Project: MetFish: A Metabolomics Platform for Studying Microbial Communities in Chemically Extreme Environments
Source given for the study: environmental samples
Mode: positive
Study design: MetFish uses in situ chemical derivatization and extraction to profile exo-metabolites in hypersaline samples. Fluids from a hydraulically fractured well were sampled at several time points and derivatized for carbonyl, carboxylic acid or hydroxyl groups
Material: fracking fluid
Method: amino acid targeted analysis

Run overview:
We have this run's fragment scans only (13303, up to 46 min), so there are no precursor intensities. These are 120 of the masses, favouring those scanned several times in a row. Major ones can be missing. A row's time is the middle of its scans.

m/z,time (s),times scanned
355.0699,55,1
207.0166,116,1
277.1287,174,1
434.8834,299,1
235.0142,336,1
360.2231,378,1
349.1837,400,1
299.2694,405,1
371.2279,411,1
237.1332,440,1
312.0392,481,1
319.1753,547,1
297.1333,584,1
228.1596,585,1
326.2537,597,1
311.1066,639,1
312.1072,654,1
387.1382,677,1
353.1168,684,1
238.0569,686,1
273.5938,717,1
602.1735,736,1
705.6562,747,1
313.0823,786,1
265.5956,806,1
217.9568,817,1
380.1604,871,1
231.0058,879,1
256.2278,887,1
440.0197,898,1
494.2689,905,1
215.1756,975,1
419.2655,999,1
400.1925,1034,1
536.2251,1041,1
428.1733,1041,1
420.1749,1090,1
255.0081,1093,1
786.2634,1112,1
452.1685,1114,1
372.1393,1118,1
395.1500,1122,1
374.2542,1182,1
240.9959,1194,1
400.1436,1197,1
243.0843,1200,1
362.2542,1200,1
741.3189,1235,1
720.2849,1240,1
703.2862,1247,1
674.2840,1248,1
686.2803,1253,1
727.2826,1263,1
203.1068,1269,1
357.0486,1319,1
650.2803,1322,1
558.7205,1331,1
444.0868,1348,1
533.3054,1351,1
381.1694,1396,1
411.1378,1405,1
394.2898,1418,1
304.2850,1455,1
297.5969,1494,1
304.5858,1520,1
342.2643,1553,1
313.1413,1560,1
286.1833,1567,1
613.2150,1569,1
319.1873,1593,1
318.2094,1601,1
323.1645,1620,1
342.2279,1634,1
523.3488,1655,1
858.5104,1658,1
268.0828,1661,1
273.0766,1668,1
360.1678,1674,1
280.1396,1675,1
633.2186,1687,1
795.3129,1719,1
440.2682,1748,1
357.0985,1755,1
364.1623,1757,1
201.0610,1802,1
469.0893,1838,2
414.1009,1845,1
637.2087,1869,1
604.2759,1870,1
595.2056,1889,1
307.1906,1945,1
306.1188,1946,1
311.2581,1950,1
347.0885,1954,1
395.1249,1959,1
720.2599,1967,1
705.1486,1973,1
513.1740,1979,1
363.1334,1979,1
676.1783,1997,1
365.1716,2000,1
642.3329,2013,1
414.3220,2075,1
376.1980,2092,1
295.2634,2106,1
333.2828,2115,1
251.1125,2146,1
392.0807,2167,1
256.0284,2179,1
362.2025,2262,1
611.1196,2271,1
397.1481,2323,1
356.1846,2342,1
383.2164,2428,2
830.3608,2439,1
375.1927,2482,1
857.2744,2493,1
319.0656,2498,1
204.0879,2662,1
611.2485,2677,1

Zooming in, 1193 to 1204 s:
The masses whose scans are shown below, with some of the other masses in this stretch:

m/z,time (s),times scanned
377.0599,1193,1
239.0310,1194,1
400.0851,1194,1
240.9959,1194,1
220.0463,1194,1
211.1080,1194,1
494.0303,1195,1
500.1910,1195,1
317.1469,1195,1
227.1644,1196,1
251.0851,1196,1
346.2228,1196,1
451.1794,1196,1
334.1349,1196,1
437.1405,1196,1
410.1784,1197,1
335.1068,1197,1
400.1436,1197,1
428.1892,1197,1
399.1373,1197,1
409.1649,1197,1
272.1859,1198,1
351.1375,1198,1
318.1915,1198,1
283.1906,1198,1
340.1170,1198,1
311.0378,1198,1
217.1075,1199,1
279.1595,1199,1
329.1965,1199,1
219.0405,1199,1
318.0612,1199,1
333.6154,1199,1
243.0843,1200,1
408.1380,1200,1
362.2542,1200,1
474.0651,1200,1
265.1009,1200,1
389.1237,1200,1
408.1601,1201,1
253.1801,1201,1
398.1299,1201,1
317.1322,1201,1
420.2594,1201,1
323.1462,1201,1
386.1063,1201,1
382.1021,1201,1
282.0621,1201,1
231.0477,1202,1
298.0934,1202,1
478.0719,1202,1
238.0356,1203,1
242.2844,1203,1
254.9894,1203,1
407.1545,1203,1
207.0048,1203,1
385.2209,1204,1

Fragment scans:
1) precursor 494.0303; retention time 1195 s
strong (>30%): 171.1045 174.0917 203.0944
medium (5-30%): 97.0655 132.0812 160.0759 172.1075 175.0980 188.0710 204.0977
Ranked ion formulas (unconfirmed): C17H17N3NaO9S2+, score 0.10. Fragments with one fitting formula: 132.0812 C9H10N+, 97.0655 C6H9O+.

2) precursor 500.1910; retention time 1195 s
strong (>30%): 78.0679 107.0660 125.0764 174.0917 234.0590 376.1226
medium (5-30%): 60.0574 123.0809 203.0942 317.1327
Fragments with one fitting formula: 123.0809 C8H11O+.

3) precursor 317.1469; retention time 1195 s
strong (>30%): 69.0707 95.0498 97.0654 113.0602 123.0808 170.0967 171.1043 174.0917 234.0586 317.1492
Fragments with one fitting formula: 123.0808 C8H11O+, 113.0602 C6H9O2+, 97.0654 C6H9O+, 95.0498 C6H7O+, 69.0707 C5H9+.

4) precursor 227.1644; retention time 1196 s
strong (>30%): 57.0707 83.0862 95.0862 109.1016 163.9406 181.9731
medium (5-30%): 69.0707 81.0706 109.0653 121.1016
Likely formula C13H22O3 ([M+H]+, ion C13H23O3+). Estimated probability 0.92.
Fragment ions:
  121.1016 C9H13+
  109.1016 C8H13+
  109.0653 C7H9O+
  95.0862 C7H11+
  83.0862 C6H11+
  81.0706 C6H9+
  69.0707 C5H9+
  57.0707 C4H9+

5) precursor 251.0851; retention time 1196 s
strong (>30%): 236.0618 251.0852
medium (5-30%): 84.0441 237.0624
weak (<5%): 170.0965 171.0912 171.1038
Dansylamide, CN(C)c1cccc2c(S(N)(=O)=O)cccc12 or a close isomer (C12H14N2O2S, [M+H]+). Estimated probability 0.98. Likely class: Naphthalenes.
Chance of each structure for C12H14N2O2S [M+H]+:
  0.48 Dansylamide, CN(C)c1cccc2c(S(N)(=O)=O)cccc12
  0.52 something else
Fragment ions:
  251.0852 precursor
  236.0618 C11H12N2O2S+•
  84.0441 C4H6NO+

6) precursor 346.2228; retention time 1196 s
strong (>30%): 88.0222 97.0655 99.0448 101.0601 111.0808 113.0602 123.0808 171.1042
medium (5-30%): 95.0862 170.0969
Ion formula probably C17H32NO6+. Estimated probability 0.57.
Fragment ions:
  123.0808 C8H11O+
  113.0602 C6H9O2+
  111.0808 C7H11O+
  101.0601 C5H9O2+
  99.0448 C5H7O2+
  97.0655 C6H9O+
  95.0862 C7H11+

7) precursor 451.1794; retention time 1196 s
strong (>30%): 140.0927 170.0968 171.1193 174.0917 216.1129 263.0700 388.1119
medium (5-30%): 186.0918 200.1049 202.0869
Not annotated.

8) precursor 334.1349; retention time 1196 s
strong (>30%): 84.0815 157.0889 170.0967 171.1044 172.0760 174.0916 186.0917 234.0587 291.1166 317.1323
Probably not a sample metabolite as such: calcium adduct ion, CaC11H26N4O3S+. Estimated probability 0.66.

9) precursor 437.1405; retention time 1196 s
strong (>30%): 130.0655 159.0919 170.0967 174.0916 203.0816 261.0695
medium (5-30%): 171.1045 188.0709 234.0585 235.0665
Fragments with one fitting formula: 159.0919 C10H11N2+, 130.0655 C9H8N+.

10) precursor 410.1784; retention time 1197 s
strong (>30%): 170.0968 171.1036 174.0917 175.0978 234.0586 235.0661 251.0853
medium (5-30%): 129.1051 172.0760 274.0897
Unknown.

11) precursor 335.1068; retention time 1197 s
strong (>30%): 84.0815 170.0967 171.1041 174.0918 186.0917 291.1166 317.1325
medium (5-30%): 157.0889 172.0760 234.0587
Ranked ion formulas (unconfirmed): C16H19N2O4S+, score 0.54. The first would be C16H18N2O4S as [M+H]+. Under C16H19N2O4S+: assigned ions: 291.1166 C15H19N2O2S+, 234.0587 C12H12NO2S+, 186.0917 C12H12NO+, 172.0760 C11H10NO+, 84.0815 C5H10N+.

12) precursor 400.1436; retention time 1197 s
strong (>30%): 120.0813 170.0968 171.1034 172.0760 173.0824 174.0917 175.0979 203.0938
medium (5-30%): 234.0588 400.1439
Fragments with one fitting formula: 120.0813 C8H10N+.

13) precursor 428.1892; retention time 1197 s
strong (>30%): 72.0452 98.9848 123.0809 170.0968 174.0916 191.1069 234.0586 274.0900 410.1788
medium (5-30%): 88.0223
Ranked ion formulas (unconfirmed): C24H30NO4S+, score 0.85. Under C24H30NO4S+: peaks explained: 410.1788 C24H28NO3S+, 274.0900 C15H16NO2S+, 234.0586 C12H12NO2S+, 191.1069 C12H15O2+, 123.0809 C8H11O+, 88.0223 C3H6NS+, 72.0452 C3H6NO+.

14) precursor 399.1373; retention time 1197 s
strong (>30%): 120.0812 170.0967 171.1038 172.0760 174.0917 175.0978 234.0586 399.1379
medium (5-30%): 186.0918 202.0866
[M+H]+ of C21H22N2O4S; best candidate, uncertain: CN(C)c1cccc2c(S(=O)(=O)NC(Cc3ccccc3)C(=O)O)cccc12. Estimated probability 0.54.
Chance of each structure for C21H22N2O4S [M+H]+:
  0.54 CN(C)c1cccc2c(S(=O)(=O)NC(Cc3ccccc3)C(=O)O)cccc12
  0.46 something else
Fragment ions:
  399.1379 precursor
  234.0586 C12H12NO2S+
  202.0866 C12H12NO2+
  186.0918 C12H12NO+
  172.0760 C11H10NO+
  120.0812 C8H10N+

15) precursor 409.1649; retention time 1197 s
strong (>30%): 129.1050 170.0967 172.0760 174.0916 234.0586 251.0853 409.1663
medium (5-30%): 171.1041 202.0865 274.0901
Unassigned.

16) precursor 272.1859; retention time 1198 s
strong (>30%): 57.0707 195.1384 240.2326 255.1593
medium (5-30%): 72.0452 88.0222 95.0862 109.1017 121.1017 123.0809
Likely formula C14H22O4 ([M+NH4]+, ion C14H26NO4+). Estimated probability 0.95.
Fragment ions:
  255.1593 C14H23O4+
  195.1384 C12H19O2+
  123.0809 C8H11O+
  121.1017 C9H13+
  109.1017 C8H13+
  95.0862 C7H11+
  57.0707 C4H9+

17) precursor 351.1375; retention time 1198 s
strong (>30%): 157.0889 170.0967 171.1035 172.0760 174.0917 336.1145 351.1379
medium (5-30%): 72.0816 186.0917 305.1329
Likely formula C17H22N2O4S ([M+H]+, ion C17H23N2O4S+). Estimated probability 0.99.
Chance of each structure for C17H22N2O4S [M+H]+:
  0.46 CC(C)C(NS(=O)(=O)c1cccc2c(N(C)C)cccc12)C(=O)O
  0.05 CCCC(NS(=O)(=O)c1cccc2c(N(C)C)cccc12)C(=O)O
  0.49 something else
Fragment ions:
  351.1379 precursor
  336.1145 C16H20N2O4S+•
  305.1329 C16H21N2O2S+
  186.0917 C12H12NO+
  172.0760 C11H10NO+
  157.0889 C11H11N+•
  72.0816 C4H10N+

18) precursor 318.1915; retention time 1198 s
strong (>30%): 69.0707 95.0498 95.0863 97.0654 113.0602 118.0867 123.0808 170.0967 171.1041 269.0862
Ion formula C15H28NO6+; adduct and structure open. Estimated probability 0.96.
Fragment ions:
  123.0808 C8H11O+
  113.0602 C6H9O2+
  97.0654 C6H9O+
  95.0863 C7H11+
  95.0498 C6H7O+
  69.0707 C5H9+

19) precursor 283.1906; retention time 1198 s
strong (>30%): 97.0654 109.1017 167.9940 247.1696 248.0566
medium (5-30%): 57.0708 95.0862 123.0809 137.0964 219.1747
Likely formula C16H26O4 ([M+H]+, ion C16H27O4+). Estimated probability 0.71.
Fragment ions:
  247.1696 C16H23O2+
  219.1747 C15H23O+
  137.0964 C9H13O+
  123.0809 C8H11O+
  109.1017 C8H13+
  97.0654 C6H9O+
  95.0862 C7H11+
  57.0708 C4H9+

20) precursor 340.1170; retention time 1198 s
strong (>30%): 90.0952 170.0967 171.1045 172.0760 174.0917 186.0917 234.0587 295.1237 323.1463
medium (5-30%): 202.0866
Unassigned.

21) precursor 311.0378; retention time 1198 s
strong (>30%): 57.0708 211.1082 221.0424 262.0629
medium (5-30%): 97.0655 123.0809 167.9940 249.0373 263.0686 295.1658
Fragments with one fitting formula: 97.0655 C6H9O+, 57.0708 C4H9+.

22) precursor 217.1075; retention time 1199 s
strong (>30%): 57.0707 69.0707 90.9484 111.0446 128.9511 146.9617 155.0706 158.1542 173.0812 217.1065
Fragments with one fitting formula: 111.0446 C6H7O2+, 69.0707 C5H9+, 57.0707 C4H9+.

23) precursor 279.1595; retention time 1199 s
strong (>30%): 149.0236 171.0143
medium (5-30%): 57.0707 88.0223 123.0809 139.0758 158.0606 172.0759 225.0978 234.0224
Ion formula C16H23O4+; adduct and structure open. Estimated probability 0.99. Likely class: Benzene and substituted derivatives.
Chance of each structure for C16H22O4 [M+H]+:
  0.09 Dibutyl phthalate, CCCCOC(=O)c1ccccc1C(=O)OCCCC
  0.04 Diisobutyl phthalate, CC(C)COC(=O)c1ccccc1C(=O)OCC(C)C
  0.03 Butyl isobutyl phthalate, CCCCOC(=O)c1ccccc1C(=O)OCC(C)C
  0.84 something else
Fragment ions:
  149.0236 C8H5O3+
  139.0758 C8H11O2+
  123.0809 C8H11O+
  57.0707 C4H9+

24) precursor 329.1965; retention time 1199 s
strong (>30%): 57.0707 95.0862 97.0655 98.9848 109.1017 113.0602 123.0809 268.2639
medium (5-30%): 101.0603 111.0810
Ion formula probably C17H29O6+. Estimated probability 0.52.
Fragment ions:
  123.0809 C8H11O+
  113.0602 C6H9O2+
  111.0810 C7H11O+
  109.1017 C8H13+
  101.0603 C5H9O2+
  97.0655 C6H9O+
  95.0862 C7H11+
  57.0707 C4H9+

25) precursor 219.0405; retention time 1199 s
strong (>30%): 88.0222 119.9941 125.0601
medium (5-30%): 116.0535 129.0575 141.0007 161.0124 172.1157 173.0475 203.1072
Fragments with one fitting formula: 125.0601 C7H9O2+.

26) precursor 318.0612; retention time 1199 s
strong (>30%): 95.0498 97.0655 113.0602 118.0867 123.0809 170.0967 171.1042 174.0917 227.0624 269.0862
Fragments with one fitting formula: 113.0602 C6H9O2+, 97.0655 C6H9O+, 95.0498 C6H7O+.

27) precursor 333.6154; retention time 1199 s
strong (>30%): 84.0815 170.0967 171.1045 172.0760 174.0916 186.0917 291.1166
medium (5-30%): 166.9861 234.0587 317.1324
Fragments with one fitting formula: 84.0815 C5H10N+.

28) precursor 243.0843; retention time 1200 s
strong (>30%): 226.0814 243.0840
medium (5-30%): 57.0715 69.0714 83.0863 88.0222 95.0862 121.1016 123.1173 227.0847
Ranked ion formulas (unconfirmed): C15H15OS+, score 0.56. Fragments with one fitting formula: 83.0863 C6H11+.

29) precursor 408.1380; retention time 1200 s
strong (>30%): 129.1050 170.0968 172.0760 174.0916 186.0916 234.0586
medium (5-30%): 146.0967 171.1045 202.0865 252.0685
[M+H]+ of C22H21N3O3S; a weak lead is Cc1noc(NS(=O)(=O)c2cccc3c(N(C)C)cccc23)c1-c1ccccc1 or something close to it. Estimated probability 0.50. Likely class: Naphthalenes.
Fragment ions:
  234.0586 C12H12NO2S+
  202.0865 C12H12NO2+
  186.0916 C12H12NO+
  172.0760 C11H10NO+
  146.0967 C10H12N+

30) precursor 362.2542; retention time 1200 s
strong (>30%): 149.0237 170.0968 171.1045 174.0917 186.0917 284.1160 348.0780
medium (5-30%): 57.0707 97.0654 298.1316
Ion formula probably C18H36NO6+. The call may need more than this one scan. Estimated probability 0.64.
Fragment ions:
  186.0917 C12H12NO+
  149.0237 C8H5O3+
  97.0654 C6H9O+
  57.0707 C4H9+

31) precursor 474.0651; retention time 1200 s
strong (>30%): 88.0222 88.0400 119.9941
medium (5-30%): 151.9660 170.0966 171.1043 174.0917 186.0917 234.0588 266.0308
Fragments with one fitting formula: 88.0400 C3H6NO2+.

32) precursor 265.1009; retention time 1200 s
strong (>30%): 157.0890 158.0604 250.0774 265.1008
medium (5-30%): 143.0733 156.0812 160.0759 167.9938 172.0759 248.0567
Likely formula C13H16N2O2S ([M+H]+, ion C13H17N2O2S+). Estimated probability 0.97. Likely class: Naphthalenes.
Fragment ions:
  265.1008 precursor
  250.0774 C12H14N2O2S+•
  172.0759 C11H10NO+
  160.0759 C10H10NO+
  158.0604 C10H8NO+
  157.0890 C11H11N+•
  156.0812 C11H10N+
  143.0733 C10H9N+•

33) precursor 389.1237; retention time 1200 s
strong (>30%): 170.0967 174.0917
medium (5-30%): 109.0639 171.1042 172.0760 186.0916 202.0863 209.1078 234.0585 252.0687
No confident match or formula.

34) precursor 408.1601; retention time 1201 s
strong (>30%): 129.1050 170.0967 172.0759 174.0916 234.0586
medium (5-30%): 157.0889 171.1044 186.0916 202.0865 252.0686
Ion formula probably C19H26N3O5S+. Estimated probability 0.53.
Fragment ions:
  234.0586 C12H12NO2S+
  202.0865 C12H12NO2+
  186.0916 C12H12NO+
  172.0759 C11H10NO+
  157.0889 C11H11N+•

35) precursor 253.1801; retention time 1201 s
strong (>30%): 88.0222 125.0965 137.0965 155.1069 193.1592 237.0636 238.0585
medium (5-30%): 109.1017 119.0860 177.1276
Likely formula C15H24O3 ([M+H]+, ion C15H25O3+). Estimated probability 0.87.
Fragment ions:
  193.1592 C13H21O+
  177.1276 C12H17O+
  155.1069 C9H15O2+
  137.0965 C9H13O+
  125.0965 C8H13O+
  119.0860 C9H11+
  109.1017 C8H13+

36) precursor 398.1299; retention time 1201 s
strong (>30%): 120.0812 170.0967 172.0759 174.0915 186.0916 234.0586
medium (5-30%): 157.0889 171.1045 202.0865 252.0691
Fragments with one fitting formula: 120.0812 C8H10N+.

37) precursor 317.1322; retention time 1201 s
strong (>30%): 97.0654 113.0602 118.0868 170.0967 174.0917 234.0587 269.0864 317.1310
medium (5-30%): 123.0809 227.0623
Likely formula C17H20N2O2S ([M+H]+, ion C17H21N2O2S+). Estimated probability 0.71. Likely class: Naphthalenes. A better scan would help confirm this.
Fragment ions:
  317.1310 precursor
  234.0587 C12H12NO2S+
  123.0809 C8H11O+
  118.0868 C5H12NO2+
  113.0602 C6H9O2+
  97.0654 C6H9O+

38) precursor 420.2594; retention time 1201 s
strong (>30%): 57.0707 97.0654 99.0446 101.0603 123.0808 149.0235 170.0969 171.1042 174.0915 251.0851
Ion formula probably C20H38NO8+. Estimated probability 0.59.
Fragment ions:
  149.0235 C8H5O3+
  123.0808 C8H11O+
  101.0603 C5H9O2+
  99.0446 C5H7O2+
  97.0654 C6H9O+
  57.0707 C4H9+

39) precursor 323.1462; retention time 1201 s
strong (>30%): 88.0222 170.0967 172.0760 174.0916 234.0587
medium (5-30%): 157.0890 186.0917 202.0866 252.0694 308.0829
Ion formula probably C15H24NaO6+. This ion alone may not settle the call. Some main peaks are unassigned, so the spectrum may be mixed.

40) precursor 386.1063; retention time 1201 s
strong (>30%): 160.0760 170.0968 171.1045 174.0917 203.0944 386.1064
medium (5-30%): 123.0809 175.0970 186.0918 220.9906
Likely formula C20H19NO5S ([M+H]+, ion C20H20NO5S+). Estimated probability 0.82.
Fragment ions:
  386.1064 precursor
  203.0944 C12H13NO2+•
  186.0918 C12H12NO+
  160.0760 C10H10NO+
  123.0809 C8H11O+

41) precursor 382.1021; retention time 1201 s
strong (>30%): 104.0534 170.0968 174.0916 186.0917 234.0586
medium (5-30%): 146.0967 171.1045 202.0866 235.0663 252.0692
Fragments with one fitting formula: 146.0967 C10H12N+.

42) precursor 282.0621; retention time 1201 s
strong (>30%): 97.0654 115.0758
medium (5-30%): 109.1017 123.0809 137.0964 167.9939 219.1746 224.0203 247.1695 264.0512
Likely formula C13H15NO2S2 ([M+H]+, ion C13H16NO2S2+). Estimated probability 0.83. Likely class: Benzothiazoles.
Fragment ions:
  224.0203 C10H10NOS2+
  167.9939 C7H6NS2+
  137.0964 C9H13O+
  123.0809 C8H11O+
  115.0758 C6H11O2+
  109.1017 C8H13+
  97.0654 C6H9O+

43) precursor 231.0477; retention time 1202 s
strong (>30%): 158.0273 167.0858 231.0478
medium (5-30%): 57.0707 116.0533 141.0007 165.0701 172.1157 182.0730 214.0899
Ion formula probably C13H11O2S+.

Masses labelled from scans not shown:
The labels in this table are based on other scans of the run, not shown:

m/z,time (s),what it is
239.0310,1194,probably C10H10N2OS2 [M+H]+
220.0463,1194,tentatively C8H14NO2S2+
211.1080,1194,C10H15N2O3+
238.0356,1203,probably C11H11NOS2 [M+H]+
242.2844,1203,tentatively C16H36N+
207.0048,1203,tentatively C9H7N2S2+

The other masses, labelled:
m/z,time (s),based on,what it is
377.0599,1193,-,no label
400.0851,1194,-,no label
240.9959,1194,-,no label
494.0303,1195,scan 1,no label
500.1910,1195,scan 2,no label
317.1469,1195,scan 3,no label
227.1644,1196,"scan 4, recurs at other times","probably C13H22O3 [M+H]+ (perhaps background, or a peak's tail)"
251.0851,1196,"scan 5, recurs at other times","Dansylamide or an isomer, C12H14N2O2S [M+H]+ (perhaps background, or a peak's tail)"
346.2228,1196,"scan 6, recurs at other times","tentatively C17H32NO6+ (perhaps background, or a peak's tail)"
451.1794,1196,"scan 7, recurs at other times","no label (perhaps background, or a peak's tail)"
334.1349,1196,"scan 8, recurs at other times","probably a calcium adduct ion (perhaps background, or a peak's tail)"
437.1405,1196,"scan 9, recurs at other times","no label (perhaps background, or a peak's tail)"
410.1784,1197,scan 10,no label
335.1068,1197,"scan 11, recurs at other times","no label (perhaps background, or a peak's tail)"
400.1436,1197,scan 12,no label
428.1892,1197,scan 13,no label
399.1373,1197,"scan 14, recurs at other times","tentatively CN(C)c1cccc2c(S(=O)(=O)NC(Cc3ccccc3)C(=O)O)cccc12, C21H22N2O4S [M+H]+ (perhaps background, or a peak's tail)"
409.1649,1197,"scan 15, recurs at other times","no label (perhaps background, or a peak's tail)"
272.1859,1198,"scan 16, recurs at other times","probably C14H22O4 [M+NH4]+ (perhaps background, or a peak's tail)"
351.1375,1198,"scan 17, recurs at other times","probably C17H22N2O4S [M+H]+ (perhaps background, or a peak's tail)"
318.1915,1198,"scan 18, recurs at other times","C15H28NO6+ (perhaps background, or a peak's tail)"
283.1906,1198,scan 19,probably C16H26O4 [M+H]+
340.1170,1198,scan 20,no label
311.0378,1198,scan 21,no label
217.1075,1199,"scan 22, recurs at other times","no label (perhaps background, or a peak's tail)"
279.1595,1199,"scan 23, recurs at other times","C16H23O4+ (perhaps background, or a peak's tail)"
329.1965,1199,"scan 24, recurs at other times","tentatively C17H29O6+ (perhaps background, or a peak's tail)"
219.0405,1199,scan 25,no label
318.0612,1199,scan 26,no label
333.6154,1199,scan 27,no label
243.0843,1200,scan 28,no label
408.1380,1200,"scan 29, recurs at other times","tentatively Cc1noc(NS(=O)(=O)c2cccc3c(N(C)C)cccc23)c1-c1ccccc1 or an isomer, C22H21N3O3S [M+H]+ (perhaps background, or a peak's tail)"
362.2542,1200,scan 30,tentatively C18H36NO6+
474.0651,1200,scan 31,no label
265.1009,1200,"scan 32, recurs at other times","probably C13H16N2O2S [M+H]+ (perhaps background, or a peak's tail)"
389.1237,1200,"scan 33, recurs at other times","no label (perhaps background, or a peak's tail)"
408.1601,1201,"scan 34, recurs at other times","tentatively C19H26N3O5S+ (perhaps background, or a peak's tail)"
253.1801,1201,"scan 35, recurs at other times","probably C15H24O3 [M+H]+ (perhaps background, or a peak's tail)"
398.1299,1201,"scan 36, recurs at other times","no label (perhaps background, or a peak's tail)"
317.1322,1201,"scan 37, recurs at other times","probably C17H20N2O2S [M+H]+ (perhaps background, or a peak's tail)"
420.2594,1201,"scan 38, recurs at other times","tentatively C20H38NO8+ (perhaps background, or a peak's tail)"
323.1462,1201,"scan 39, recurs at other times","tentatively C15H24NaO6+ (the spectrum may be mixed) (perhaps background, or a peak's tail)"
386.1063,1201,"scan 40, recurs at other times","probably C20H19NO5S [M+H]+ (perhaps background, or a peak's tail)"
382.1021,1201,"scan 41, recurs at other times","no label (perhaps background, or a peak's tail)"
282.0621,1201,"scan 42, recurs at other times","probably C13H15NO2S2 [M+H]+ (perhaps background, or a peak's tail)"
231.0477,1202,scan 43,tentatively C13H11O2S+
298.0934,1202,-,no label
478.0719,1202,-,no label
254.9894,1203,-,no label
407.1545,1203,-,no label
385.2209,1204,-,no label